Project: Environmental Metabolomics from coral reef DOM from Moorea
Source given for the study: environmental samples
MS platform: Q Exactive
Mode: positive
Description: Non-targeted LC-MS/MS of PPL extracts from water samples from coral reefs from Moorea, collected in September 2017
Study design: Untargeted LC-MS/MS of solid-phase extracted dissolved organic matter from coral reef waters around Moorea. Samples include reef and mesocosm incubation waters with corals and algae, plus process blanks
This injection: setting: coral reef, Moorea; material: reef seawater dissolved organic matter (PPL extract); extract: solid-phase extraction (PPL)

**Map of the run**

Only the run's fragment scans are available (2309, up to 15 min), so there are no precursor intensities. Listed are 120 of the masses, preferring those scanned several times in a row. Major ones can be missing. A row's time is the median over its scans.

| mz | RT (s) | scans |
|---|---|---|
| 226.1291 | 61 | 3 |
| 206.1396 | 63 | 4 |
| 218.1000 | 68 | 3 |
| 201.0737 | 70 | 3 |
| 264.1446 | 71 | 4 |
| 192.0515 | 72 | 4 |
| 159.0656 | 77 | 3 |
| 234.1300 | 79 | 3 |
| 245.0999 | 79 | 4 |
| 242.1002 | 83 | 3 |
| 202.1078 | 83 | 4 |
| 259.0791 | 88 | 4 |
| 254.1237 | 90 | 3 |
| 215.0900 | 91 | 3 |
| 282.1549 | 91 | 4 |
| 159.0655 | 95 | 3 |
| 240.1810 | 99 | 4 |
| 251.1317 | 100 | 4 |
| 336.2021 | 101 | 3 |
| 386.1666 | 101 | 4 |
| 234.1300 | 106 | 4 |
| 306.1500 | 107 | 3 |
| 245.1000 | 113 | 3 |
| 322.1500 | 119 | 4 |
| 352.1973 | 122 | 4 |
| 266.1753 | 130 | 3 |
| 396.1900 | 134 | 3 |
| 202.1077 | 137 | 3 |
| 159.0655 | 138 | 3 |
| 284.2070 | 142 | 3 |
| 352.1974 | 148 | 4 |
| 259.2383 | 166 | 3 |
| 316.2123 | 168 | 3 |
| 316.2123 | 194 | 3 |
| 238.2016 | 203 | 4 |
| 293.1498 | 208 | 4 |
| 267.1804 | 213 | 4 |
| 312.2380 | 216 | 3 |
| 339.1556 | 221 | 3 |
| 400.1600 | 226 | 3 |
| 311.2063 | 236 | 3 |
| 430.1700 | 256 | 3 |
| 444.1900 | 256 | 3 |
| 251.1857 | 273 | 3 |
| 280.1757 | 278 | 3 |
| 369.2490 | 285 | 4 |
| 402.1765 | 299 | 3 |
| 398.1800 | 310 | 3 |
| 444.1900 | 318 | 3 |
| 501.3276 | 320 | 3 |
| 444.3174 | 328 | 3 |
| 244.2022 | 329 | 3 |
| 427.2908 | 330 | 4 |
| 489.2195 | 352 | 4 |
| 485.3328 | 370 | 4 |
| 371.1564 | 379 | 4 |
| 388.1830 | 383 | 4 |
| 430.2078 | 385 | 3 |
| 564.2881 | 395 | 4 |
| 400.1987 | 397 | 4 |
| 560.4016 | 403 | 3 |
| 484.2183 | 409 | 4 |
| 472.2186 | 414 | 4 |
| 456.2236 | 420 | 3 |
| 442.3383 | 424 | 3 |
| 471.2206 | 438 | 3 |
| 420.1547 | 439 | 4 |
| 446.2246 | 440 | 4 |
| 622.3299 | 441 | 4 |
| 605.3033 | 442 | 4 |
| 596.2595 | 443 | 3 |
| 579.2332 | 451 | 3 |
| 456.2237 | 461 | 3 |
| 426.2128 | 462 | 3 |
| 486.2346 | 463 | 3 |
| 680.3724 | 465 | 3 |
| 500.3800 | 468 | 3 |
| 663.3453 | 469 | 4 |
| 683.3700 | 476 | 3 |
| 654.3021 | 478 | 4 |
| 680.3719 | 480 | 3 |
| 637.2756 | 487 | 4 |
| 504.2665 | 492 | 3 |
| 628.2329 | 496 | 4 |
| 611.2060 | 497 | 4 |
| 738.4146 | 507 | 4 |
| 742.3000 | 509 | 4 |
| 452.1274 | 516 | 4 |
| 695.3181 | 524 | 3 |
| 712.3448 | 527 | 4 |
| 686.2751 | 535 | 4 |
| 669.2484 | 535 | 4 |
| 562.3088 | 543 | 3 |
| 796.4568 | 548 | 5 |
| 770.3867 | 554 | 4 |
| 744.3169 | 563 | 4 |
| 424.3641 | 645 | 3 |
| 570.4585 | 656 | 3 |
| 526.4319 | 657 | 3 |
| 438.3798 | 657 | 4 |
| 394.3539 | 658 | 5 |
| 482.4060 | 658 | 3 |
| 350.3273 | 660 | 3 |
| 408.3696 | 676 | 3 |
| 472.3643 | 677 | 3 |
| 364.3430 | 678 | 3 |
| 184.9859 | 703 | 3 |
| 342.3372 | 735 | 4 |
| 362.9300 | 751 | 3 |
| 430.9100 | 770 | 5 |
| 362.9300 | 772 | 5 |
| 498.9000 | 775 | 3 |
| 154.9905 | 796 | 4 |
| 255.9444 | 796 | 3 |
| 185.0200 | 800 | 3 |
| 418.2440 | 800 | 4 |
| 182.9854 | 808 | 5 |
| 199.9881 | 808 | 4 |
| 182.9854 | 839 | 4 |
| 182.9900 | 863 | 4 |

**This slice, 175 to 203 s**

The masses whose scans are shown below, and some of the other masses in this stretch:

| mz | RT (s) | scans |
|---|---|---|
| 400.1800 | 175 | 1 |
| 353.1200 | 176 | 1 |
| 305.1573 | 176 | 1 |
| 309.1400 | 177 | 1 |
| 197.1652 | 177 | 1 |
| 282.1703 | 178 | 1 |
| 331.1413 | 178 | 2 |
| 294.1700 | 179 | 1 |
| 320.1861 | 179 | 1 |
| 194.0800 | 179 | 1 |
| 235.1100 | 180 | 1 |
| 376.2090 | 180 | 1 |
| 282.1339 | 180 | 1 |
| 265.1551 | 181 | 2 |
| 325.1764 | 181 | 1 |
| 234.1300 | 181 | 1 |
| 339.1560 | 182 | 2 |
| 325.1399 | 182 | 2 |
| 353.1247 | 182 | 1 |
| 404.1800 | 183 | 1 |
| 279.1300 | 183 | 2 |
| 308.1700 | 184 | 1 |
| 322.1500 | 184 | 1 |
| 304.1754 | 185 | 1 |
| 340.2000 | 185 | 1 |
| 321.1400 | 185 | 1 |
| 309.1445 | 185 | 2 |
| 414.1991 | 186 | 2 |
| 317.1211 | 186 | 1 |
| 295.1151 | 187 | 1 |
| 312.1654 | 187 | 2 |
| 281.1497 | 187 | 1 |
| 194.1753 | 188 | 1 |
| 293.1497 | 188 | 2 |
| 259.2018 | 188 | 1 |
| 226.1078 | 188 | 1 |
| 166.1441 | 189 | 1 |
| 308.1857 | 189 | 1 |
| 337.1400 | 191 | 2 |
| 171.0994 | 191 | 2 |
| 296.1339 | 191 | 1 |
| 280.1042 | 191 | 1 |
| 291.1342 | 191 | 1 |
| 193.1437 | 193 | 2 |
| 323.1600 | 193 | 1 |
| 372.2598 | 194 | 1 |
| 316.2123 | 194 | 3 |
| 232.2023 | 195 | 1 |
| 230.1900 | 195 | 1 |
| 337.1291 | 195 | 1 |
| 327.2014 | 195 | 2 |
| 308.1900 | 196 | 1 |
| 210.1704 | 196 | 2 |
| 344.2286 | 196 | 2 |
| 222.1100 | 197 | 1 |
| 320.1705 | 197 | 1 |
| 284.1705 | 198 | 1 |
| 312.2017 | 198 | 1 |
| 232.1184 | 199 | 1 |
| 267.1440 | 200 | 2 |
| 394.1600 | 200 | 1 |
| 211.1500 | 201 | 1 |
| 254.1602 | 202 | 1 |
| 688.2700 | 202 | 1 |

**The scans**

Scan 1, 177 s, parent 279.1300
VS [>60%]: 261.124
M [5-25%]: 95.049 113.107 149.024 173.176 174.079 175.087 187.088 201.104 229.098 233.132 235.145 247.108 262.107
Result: Fragments with one fitting formula: 113.107 C6H13N2+, 95.049 C6H7O+.

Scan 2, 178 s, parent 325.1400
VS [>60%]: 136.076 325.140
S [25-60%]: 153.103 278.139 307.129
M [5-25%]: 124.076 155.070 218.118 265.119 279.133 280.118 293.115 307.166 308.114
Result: Composition C15H21N2O6+; not identified further. Confidence 0.99.
Peak formulas, by exact mass:
  124.076: C7H10NO+
  136.076: C8H10NO+
  153.103: C8H13N2O+
  155.070: C8H11O3+
  218.118: C13H16NO2+
  265.119: C13H17N2O4+ (C2H4O2 lost)
  279.133: C14H19N2O4+ (CH2O2 lost)
  280.118: C14H18NO5+ (CH3NO lost)
  307.129: C15H19N2O5+ (H2O lost)
  308.114: C15H18NO6+ (NH3 lost)
  325.140: C15H21N2O6+ (precursor)

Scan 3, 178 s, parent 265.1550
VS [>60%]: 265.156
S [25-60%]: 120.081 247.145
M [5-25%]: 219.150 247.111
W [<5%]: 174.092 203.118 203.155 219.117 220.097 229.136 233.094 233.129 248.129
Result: C14H21N2O3+; most likely C14H20N2O3 as [M+H]+. No structure assigned. Confidence 0.98.
Peak formulas, by exact mass:
  120.081: C8H10N+
  174.092: C11H12NO+ (C3H9NO2 lost)
  203.118: C12H15N2O+ (C2H6O2 lost)
  219.150: C13H19N2O+ (CH2O2 lost)
  220.097: C12H14NO3+ (C2H7N lost)
  233.129: C13H17N2O2+ (CH4O lost)
  247.145: C14H19N2O2+ (H2O lost)
  248.129: C14H18NO3+ (NH3 lost)
  265.156: C14H21N2O3+ (precursor)

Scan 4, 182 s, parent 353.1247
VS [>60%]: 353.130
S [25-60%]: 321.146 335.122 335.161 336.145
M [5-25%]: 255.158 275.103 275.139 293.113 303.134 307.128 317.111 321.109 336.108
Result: No confident match or formula.

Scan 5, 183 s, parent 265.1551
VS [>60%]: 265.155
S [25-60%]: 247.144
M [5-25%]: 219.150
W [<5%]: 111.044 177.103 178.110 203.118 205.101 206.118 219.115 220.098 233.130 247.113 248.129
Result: Composition C14H21N2O3+; not identified further. Confidence 1.00.
Peak formulas, by exact mass:
  219.150: C13H19N2O+ (CH2O2 lost)
  233.130: C13H17N2O2+ (CH4O lost)
  247.144: C14H19N2O2+ (H2O lost)
  248.129: C14H18NO3+ (NH3 lost)
  265.155: C14H21N2O3+ (precursor)

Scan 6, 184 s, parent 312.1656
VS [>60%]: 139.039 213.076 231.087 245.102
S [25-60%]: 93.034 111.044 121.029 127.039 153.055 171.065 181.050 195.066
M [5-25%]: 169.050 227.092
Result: C12H26NO8+; most likely C12H22O8 as [M+NH4]+. No structure assigned. Confidence 0.92.
Peak formulas, by exact mass:
  93.034: C6H5O+
  111.044: C6H7O2+
  121.029: C7H5O2+
  127.039: C6H7O3+
  139.039: C7H7O3+
  153.055: C8H9O3+
  169.050: C8H9O4+
  171.065: C8H11O4+
  181.050: C9H9O4+
  195.066: C10H11O4+
  213.076: C10H13O5+
  227.092: C11H15O5+
  231.087: C10H15O6+
  245.102: C11H17O6+

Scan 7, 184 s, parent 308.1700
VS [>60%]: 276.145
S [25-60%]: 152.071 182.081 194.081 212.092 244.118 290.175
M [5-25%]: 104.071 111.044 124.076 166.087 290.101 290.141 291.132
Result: Mass differences fit CH4O to 276.145. Fragments with one fitting formula: 152.071 C8H10NO2+, 124.076 C7H10NO+, 104.071 C4H10NO2+. Ranked ion formulas (unconfirmed): C13H26NO7+ 0.41.

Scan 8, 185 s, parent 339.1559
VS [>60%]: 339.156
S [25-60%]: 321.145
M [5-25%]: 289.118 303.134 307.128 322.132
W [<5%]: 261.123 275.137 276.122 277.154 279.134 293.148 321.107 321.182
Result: Composition C16H23N2O6+; not identified further. Confidence 0.94.
Ranked candidates for C16H22N2O6 [M+H]+:
  Pyriferine b, C=C1CCC(OC)C(=O)C1=C(O)C1(C)NC(=O)CCC(N)C(=O)O1 (0.13)
  other (0.87)
Peak formulas, by exact mass:
  261.123: C14H17N2O3+ (C2H6O3 lost)
  276.122: C15H18NO4+ (CH5NO2 lost)
  277.154: C15H21N2O3+ (CH2O3 lost)
  279.134: C14H19N2O4+ (C2H4O2 lost)
  289.118: C15H17N2O4+
  303.134: C16H19N2O4+ (2 H2O lost)
  307.128: C15H19N2O5+ (CH4O lost)
  321.145: C16H21N2O5+ (H2O lost)
  339.156: C16H23N2O6+ (precursor)

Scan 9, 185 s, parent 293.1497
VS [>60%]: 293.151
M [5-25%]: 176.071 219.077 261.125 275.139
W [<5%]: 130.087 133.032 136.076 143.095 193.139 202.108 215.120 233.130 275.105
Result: Composition C15H21N2O4+; not identified further. May be an in-source fragment. Confidence 0.97.
Peak formulas, by exact mass:
  130.087: C6H12NO2+
  136.076: C8H10NO+
  176.071: C10H10NO2+
  202.108: C9H16NO4+ (C6H5N lost)
  219.077: C11H11N2O3+ (C4H10O lost)
  261.125: C14H17N2O3+ (CH4O lost)
  275.139: C15H19N2O3+ (H2O lost)
  293.151: C15H21N2O4+ (precursor)

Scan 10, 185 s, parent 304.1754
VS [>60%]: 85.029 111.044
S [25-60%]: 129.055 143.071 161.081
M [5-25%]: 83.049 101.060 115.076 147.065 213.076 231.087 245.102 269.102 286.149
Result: Lipid: CAR 7:1;O2 (C14H25NO6, [M+H]+). Only the carbons, unsaturation and extra oxygens of the chain are known.
Peak formulas, by exact mass:
  83.049: C5H7O+
  85.029: C4H5O2+
  101.060: C5H9O2+
  111.044: C6H7O2+
  115.076: C6H11O2+
  129.055: C6H9O3+
  143.071: C7H11O3+
  147.065: C6H11O4+
  161.081: C7H13O4+
  231.087: C10H15O6+ (C4H11N lost)
  245.102: C11H17O6+ (C3H9N lost)

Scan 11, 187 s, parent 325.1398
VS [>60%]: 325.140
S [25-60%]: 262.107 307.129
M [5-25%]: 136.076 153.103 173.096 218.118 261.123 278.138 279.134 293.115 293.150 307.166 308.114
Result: Composition C15H21N2O6+; not identified further. Confidence 0.99.
Peak formulas, by exact mass:
  136.076: C8H10NO+
  153.103: C8H13N2O+
  173.096: C12H13O+
  218.118: C13H16NO2+
  261.123: C14H17N2O3+ (CH2O2 + H2O lost)
  262.107: C14H16NO4+ (CH5NO2 lost)
  279.134: C14H19N2O4+ (CH2O2 lost)
  293.115: C14H17N2O5+ (CH4O lost)
  307.129: C15H19N2O5+ (H2O lost)
  308.114: C15H18NO6+ (NH3 lost)
  325.140: C15H21N2O6+ (precursor)

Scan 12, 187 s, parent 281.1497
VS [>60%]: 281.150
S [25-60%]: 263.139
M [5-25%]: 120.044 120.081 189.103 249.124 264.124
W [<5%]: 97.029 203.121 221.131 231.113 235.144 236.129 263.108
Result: Composition C14H21N2O4+; not identified further. Confidence 0.99.
Peak formulas, by exact mass:
  97.029: C5H5O2+
  120.044: C7H6NO+
  120.081: C8H10N+
  189.103: C11H13N2O+ (C3H8O3 lost)
  231.113: C13H15N2O2+
  235.144: C13H19N2O2+ (CH2O2 lost)
  236.129: C13H18NO3+ (CH3NO lost)
  249.124: C13H17N2O3+ (CH4O lost)
  263.139: C14H19N2O3+ (H2O lost)
  264.124: C14H18NO4+ (NH3 lost)
  281.150: C14H21N2O4+ (precursor)

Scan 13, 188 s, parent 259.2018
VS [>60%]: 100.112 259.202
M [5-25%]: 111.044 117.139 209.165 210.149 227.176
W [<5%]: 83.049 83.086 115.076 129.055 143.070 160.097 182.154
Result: C13H27N2O3+; most likely C13H26N2O3 as [M+H]+. No structure assigned. Confidence 0.98. Class: Fatty Acyls.
Ranked candidates for C13H26N2O3 [M+H]+:
  methyl 6-(6-aminohexylamino)-6-oxohexanoate, COC(=O)CCCCC(=O)NCCCCCCN (0.45)
  7-(6-aminohexylamino)-7-oxoheptanoic acid, NCCCCCCNC(=O)CCCCCC(=O)O (0.18)
  other (0.37)
Peak formulas, by exact mass:
  100.112: C6H14N+
  111.044: C6H7O2+
  117.139: C6H17N2+
  209.165: C12H21N2O+
  210.149: C12H20NO2+
  227.176: C12H23N2O2+ (CH4O lost)
  259.202: C13H27N2O3+ (precursor)

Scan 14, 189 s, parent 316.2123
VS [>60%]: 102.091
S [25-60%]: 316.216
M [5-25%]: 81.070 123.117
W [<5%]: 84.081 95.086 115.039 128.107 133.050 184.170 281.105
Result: C16H30NO5+; most likely C16H29NO5 as [M+H]+. No structure assigned. Confidence 0.91.
Ranked candidates for C16H29NO5 [M+H]+:
  COC(=O)CCC(=O)OCCN1C(C)(C)CC(O)CC1(C)C (0.11)
  CC1(C)CC(OC(=O)CCCC(=O)O)CC(C)(C)N1CCO (in silico) (0.03)
  COC(=O)CCC(=O)OC1CC(C)(C)N(CCO)C(C)(C)C1 (in silico) (0.03)
  other (0.83)
Peak formulas, by exact mass:
  81.070: C6H9+
  84.081: C5H10N+
  102.091: C5H12NO+
  115.039: C5H7O3+
  123.117: C9H15+
  128.107: C7H14NO+
  316.216: C16H30NO5+ (precursor)

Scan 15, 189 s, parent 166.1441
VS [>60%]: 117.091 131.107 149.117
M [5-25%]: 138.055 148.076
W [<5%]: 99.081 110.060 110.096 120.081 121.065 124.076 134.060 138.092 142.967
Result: C7H20NO3+; most likely C7H16O3 as [M+NH4]+. No structure assigned. Confidence 0.95.
Peak formulas, by exact mass:
  99.081: C6H11O+
  117.091: C6H13O2+
  131.107: C7H15O2+ (H2O + NH3 lost)
  149.117: C7H17O3+ (NH3 lost)

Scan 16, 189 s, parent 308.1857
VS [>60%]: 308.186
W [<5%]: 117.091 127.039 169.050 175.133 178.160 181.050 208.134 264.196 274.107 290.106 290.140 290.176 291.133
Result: Composition C17H26NO4+; not identified further. Confidence 0.96.
Peak formulas, by exact mass:
  117.091: C6H13O2+
  127.039: C6H7O3+
  169.050: C8H9O4+
  175.133: C9H19O3+
  178.160: C12H20N+
  181.050: C9H9O4+
  208.134: C12H18NO2+
  264.196: C16H26NO2+ (CO2 lost)
  290.176: C17H24NO3+ (H2O lost)
  308.186: C17H26NO4+ (precursor)

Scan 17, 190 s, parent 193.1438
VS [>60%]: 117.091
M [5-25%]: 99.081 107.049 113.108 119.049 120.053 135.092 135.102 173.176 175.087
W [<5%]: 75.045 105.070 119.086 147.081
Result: C9H21O4+; most likely C9H20O4 as [M+H]+. No structure assigned. Confidence 0.94.
Peak formulas, by exact mass:
  99.081: C6H11O+
  117.091: C6H13O2+ (C3H8O2 lost)
  135.102: C6H15O3+ (C3H6O lost)

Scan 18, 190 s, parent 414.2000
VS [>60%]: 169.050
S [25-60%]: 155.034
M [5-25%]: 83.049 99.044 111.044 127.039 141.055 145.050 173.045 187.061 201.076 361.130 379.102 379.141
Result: C16H32NO11+; most likely C16H28O11 as [M+NH4]+. No structure assigned. Confidence 0.95.
Peak formulas, by exact mass:
  83.049: C5H7O+
  99.044: C5H7O2+
  111.044: C6H7O2+
  127.039: C6H7O3+
  141.055: C7H9O3+
  145.050: C6H9O4+
  155.034: C7H7O4+
  169.050: C8H9O4+
  173.045: C7H9O5+
  187.061: C8H11O5+
  201.076: C9H13O5+

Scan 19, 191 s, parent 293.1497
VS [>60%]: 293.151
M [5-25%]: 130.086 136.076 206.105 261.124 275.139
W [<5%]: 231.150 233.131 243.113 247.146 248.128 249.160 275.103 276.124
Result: Composition C15H21N2O4+; not identified further. Confidence 0.99.
Peak formulas, by exact mass:
  130.086: C6H12NO2+
  136.076: C8H10NO+
  206.105: C11H14N2O2+•
  231.150: C14H19N2O+ (CH2O3 lost)
  243.113: C14H15N2O2+
  248.128: C14H18NO3+ (CH3NO lost)
  249.160: C14H21N2O2+ (CO2 lost)
  261.124: C14H17N2O3+ (CH4O lost)
  275.139: C15H19N2O3+ (H2O lost)
  276.124: C15H18NO4+ (NH3 lost)
  293.151: C15H21N2O4+ (precursor)

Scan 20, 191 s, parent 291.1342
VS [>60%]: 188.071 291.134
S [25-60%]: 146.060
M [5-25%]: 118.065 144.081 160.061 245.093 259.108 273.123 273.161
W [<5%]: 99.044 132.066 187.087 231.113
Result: Composition C15H19N2O4+; not identified further. Confidence 1.00.
Peak formulas, by exact mass:
  99.044: C5H7O2+
  118.065: C8H8N+
  132.066: C5H10NO3+
  144.081: C10H10N+
  146.060: C9H8NO+
  160.061: C6H10NO4+
  187.087: C11H11N2O+
  188.071: C11H10NO2+
  231.113: C13H15N2O2+ (C2H4O2 lost)
  245.093: C13H13N2O3+ (C2H6O lost)
  259.108: C14H15N2O3+ (CH4O lost)
  273.123: C15H17N2O3+ (H2O lost)
  291.134: C15H19N2O4+ (precursor)

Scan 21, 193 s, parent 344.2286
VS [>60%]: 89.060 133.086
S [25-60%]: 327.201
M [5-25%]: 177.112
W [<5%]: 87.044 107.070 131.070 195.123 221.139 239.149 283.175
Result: C14H30O8, seen as [M+NH4]+; assigned to heptaethylene glycol, OCCOCCOCCOCCOCCOCCOCCO. Confidence 0.96.
Ranked candidates for C14H30O8 [M+NH4]+:
  heptaethylene glycol, OCCOCCOCCOCCOCCOCCOCCO (0.96)
  other (0.04)
Peak formulas, by exact mass:
  89.060: C4H9O2+
  133.086: C6H13O3+
  177.112: C8H17O4+
  327.201: C14H31O8+ (NH3 lost)

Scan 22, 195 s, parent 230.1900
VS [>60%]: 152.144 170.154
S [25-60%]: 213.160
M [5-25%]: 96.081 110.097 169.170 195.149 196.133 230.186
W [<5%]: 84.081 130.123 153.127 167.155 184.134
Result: Mass differences fit C6H6 to 152.144. Fragments with one fitting formula: 152.144 C10H18N+, 110.097 C7H12N+, 96.081 C6H10N+.

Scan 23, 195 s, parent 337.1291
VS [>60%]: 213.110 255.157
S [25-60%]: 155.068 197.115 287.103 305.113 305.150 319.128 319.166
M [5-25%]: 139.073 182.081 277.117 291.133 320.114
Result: Unknown.

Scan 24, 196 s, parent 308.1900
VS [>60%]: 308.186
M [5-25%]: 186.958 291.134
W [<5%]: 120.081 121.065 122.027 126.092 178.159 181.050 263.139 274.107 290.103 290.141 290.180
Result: Mass differences fit H2O to 290.180. Fragments with one fitting formula: 120.081 C8H10N+. Often a marker: 120.081 (phenylalanine immonium); isomers are possible.

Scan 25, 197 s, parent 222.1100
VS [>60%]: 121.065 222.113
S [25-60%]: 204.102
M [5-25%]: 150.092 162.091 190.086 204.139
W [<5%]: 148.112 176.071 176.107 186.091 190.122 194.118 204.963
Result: C12H16NO3+; most likely C12H15NO3 as [M+H]+. No structure assigned. Confidence 0.85.
Peak formulas, by exact mass:
  121.065: C8H9O+
  150.092: C9H12NO+ (C3H4O2 lost)
  162.091: C10H12NO+ (C2H4O2 lost)
  176.071: C10H10NO2+ (C2H6O lost)
  176.107: C11H14NO+ (CH2O2 lost)
  186.091: C12H12NO+ (2 H2O lost)
  190.086: C11H12NO2+ (CH4O lost)
  204.102: C12H14NO2+ (H2O lost)
  222.113: C12H16NO3+ (precursor)

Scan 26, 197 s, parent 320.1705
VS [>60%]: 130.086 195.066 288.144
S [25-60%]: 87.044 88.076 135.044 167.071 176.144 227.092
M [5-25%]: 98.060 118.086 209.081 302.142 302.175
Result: Composition C14H26NO7+; not identified further. This scan alone may not settle the call. Confidence 0.96.
Peak formulas, by exact mass:
  87.044: C4H7O2+
  88.076: C4H10NO+
  98.060: C5H8NO+
  118.086: C5H12NO2+
  130.086: C6H12NO2+
  135.044: C8H7O2+
  167.071: C9H11O3+
  176.144: C12H18N+
  209.081: C11H13O4+
  227.092: C11H15O5+
  288.144: C13H22NO6+ (CH4O lost)

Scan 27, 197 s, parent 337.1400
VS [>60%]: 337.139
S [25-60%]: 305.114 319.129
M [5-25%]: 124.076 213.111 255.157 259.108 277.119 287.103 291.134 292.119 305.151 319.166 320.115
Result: Composition C16H21N2O6+; not identified further. Confidence 0.99.
Peak formulas, by exact mass:
  124.076: C7H10NO+
  259.108: C14H15N2O3+ (C2H6O3 lost)
  277.119: C14H17N2O4+ (C2H4O2 lost)
  287.103: C15H15N2O4+
  291.134: C15H19N2O4+ (CH2O2 lost)
  292.119: C15H18NO5+ (CH3NO lost)
  305.114: C15H17N2O5+ (CH4O lost)
  319.129: C16H19N2O5+ (H2O lost)
  337.139: C16H21N2O6+ (precursor)

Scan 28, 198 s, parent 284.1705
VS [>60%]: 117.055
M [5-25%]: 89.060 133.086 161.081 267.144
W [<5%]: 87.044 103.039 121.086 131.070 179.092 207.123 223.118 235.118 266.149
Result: Tentatively COC(=O)COCCOCCOCCOCCO (C11H22O7, [M+NH4]+). Confidence 0.69. Class: Carboxylic acids and derivatives.
Ranked candidates for C11H22O7 [M+NH4]+:
  COC(=O)COCCOCCOCCOCCO (0.69)
  other (0.31)
Peak formulas, by exact mass:
  89.060: C4H9O2+
  117.055: C5H9O3+
  133.086: C6H13O3+
  267.144: C11H23O7+ (NH3 lost)

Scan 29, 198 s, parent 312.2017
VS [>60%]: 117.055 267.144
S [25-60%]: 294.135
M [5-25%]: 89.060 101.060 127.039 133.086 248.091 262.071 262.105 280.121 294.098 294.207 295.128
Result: C13H30NO7+; most likely C13H26O7 as [M+NH4]+. No structure assigned. Confidence 0.74.
Peak formulas, by exact mass:
  89.060: C4H9O2+
  101.060: C5H9O2+
  117.055: C5H9O3+
  127.039: C6H7O3+
  133.086: C6H13O3+
  267.144: C11H23O7+ (C2H7N lost)

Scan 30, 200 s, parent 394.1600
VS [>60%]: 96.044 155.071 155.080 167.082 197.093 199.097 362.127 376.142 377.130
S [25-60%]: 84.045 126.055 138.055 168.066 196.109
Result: Fragments with one fitting formula: 168.066 C8H10NO3+, 167.082 C8H11N2O2+, 155.071 C8H11O3+, 138.055 C7H8NO2+, 126.055 C6H8NO2+, 96.044 C5H6NO+, 84.045 C4H6NO+. Often a marker: 84.045 (glutamate or glutamine fragment); isomers are possible.

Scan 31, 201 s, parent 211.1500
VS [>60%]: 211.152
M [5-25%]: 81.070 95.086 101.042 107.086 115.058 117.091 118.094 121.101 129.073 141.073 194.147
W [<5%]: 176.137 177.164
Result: Fragments with one fitting formula: 121.101 C9H13+, 107.086 C8H11+, 95.086 C7H11+, 81.070 C6H9+.

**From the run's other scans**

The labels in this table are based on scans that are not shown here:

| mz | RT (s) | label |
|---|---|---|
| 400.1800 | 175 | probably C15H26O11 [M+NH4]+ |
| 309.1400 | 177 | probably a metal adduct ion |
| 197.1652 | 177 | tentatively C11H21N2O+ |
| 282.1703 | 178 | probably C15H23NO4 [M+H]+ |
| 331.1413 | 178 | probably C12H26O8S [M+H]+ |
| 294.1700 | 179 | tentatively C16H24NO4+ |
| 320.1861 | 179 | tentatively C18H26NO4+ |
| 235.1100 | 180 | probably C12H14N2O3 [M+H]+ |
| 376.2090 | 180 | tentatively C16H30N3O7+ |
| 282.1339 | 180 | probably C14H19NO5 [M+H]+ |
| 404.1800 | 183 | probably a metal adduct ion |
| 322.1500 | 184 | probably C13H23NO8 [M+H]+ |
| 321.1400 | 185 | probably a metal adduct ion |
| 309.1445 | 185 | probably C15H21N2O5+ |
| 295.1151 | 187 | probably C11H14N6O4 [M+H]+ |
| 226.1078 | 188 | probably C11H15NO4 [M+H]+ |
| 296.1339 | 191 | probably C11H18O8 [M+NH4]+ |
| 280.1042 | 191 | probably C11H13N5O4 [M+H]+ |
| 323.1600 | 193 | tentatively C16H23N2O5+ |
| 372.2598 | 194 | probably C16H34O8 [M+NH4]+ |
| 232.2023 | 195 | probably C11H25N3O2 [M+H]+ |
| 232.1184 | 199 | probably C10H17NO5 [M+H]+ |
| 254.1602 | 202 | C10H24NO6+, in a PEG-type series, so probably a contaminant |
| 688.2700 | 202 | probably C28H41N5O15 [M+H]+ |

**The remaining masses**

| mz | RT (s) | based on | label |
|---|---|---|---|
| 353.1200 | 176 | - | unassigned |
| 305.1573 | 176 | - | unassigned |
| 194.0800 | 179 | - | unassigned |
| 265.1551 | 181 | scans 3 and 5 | probably C14H20N2O3 [M+H]+ |
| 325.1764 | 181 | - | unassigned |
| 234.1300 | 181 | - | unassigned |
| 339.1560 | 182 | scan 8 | C16H23N2O6+ |
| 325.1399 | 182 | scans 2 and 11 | C15H21N2O6+ |
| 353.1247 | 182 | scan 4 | unassigned |
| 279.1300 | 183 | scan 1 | unassigned |
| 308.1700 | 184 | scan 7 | unassigned |
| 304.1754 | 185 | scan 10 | CAR 7:1;O2, C14H25NO6 [M+H]+ |
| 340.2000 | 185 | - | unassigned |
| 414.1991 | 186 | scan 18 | probably C16H28O11 [M+NH4]+ |
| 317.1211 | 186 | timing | probably [M+Na]+ of the molecule that gives 312.1654 (C12H22O8) |
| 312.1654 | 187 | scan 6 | probably C12H22O8 [M+NH4]+ |
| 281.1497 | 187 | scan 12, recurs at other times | C14H21N2O4+ (perhaps background, or a peak's tail) |
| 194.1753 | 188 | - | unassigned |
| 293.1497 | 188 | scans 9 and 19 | C15H21N2O4+ |
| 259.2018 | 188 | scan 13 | probably C13H26N2O3 [M+H]+ |
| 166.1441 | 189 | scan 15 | probably C7H16O3 [M+NH4]+ |
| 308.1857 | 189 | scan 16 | C17H26NO4+ |
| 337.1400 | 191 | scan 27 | C16H21N2O6+ |
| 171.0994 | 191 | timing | probably [M+Na]+ of the molecule that gives 166.1441 (C7H16O3) |
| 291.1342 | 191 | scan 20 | C15H19N2O4+ |
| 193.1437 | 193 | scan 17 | probably C9H20O4 [M+H]+ |
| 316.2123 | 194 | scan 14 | probably C16H29NO5 [M+H]+ |
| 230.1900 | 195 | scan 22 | unassigned |
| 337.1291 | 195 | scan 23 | unassigned |
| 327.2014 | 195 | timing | probably [M+H]+ of the molecule that gives 344.2286 (heptaethylene glycol), usually a lab contaminant |
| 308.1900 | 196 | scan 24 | unassigned |
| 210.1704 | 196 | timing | probably [M+NH4]+ of the molecule that gives 193.1437 (C9H20O4) |
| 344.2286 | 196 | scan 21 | heptaethylene glycol, C14H30O8 [M+NH4]+, usually a lab contaminant |
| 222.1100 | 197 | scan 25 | probably C12H15NO3 [M+H]+ |
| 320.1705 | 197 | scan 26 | probably C14H26NO7+ |
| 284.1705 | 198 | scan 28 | tentatively COC(=O)COCCOCCOCCOCCO, C11H22O7 [M+NH4]+, usually a lab contaminant |
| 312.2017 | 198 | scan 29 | probably C13H26O7 [M+NH4]+ |
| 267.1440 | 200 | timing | probably [M+H]+ of the molecule that gives 284.1705 (tentatively COC(=O)COCCOCCOCCOCCO), usually a lab contaminant |
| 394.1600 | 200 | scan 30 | unassigned |
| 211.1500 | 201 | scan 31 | unassigned |

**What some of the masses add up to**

- At 187 s, 2 masses probably come from one molecule, C12H22O8: 312.1654 [M+NH4]+ and 317.1211 [M+Na]+.
- At 189 s, 2 masses probably come from one molecule, C7H16O3: 166.1441 [M+NH4]+ and 171.0994 [M+Na]+.
- At 193 s, 2 masses probably come from one molecule, C9H20O4: 193.1437 [M+H]+ and 210.1704 [M+NH4]+.
- At 196 s, 2 masses probably come from one molecule, heptaethylene glycol (C14H30O8), usually a lab contaminant: 344.2286 [M+NH4]+ and 327.2014 [M+H]+.
- At 198 s, 2 masses probably come from one molecule, tentatively COC(=O)COCCOCCOCCOCCO (C11H22O7), usually a lab contaminant: 284.1705 [M+NH4]+ and 267.1440 [M+H]+.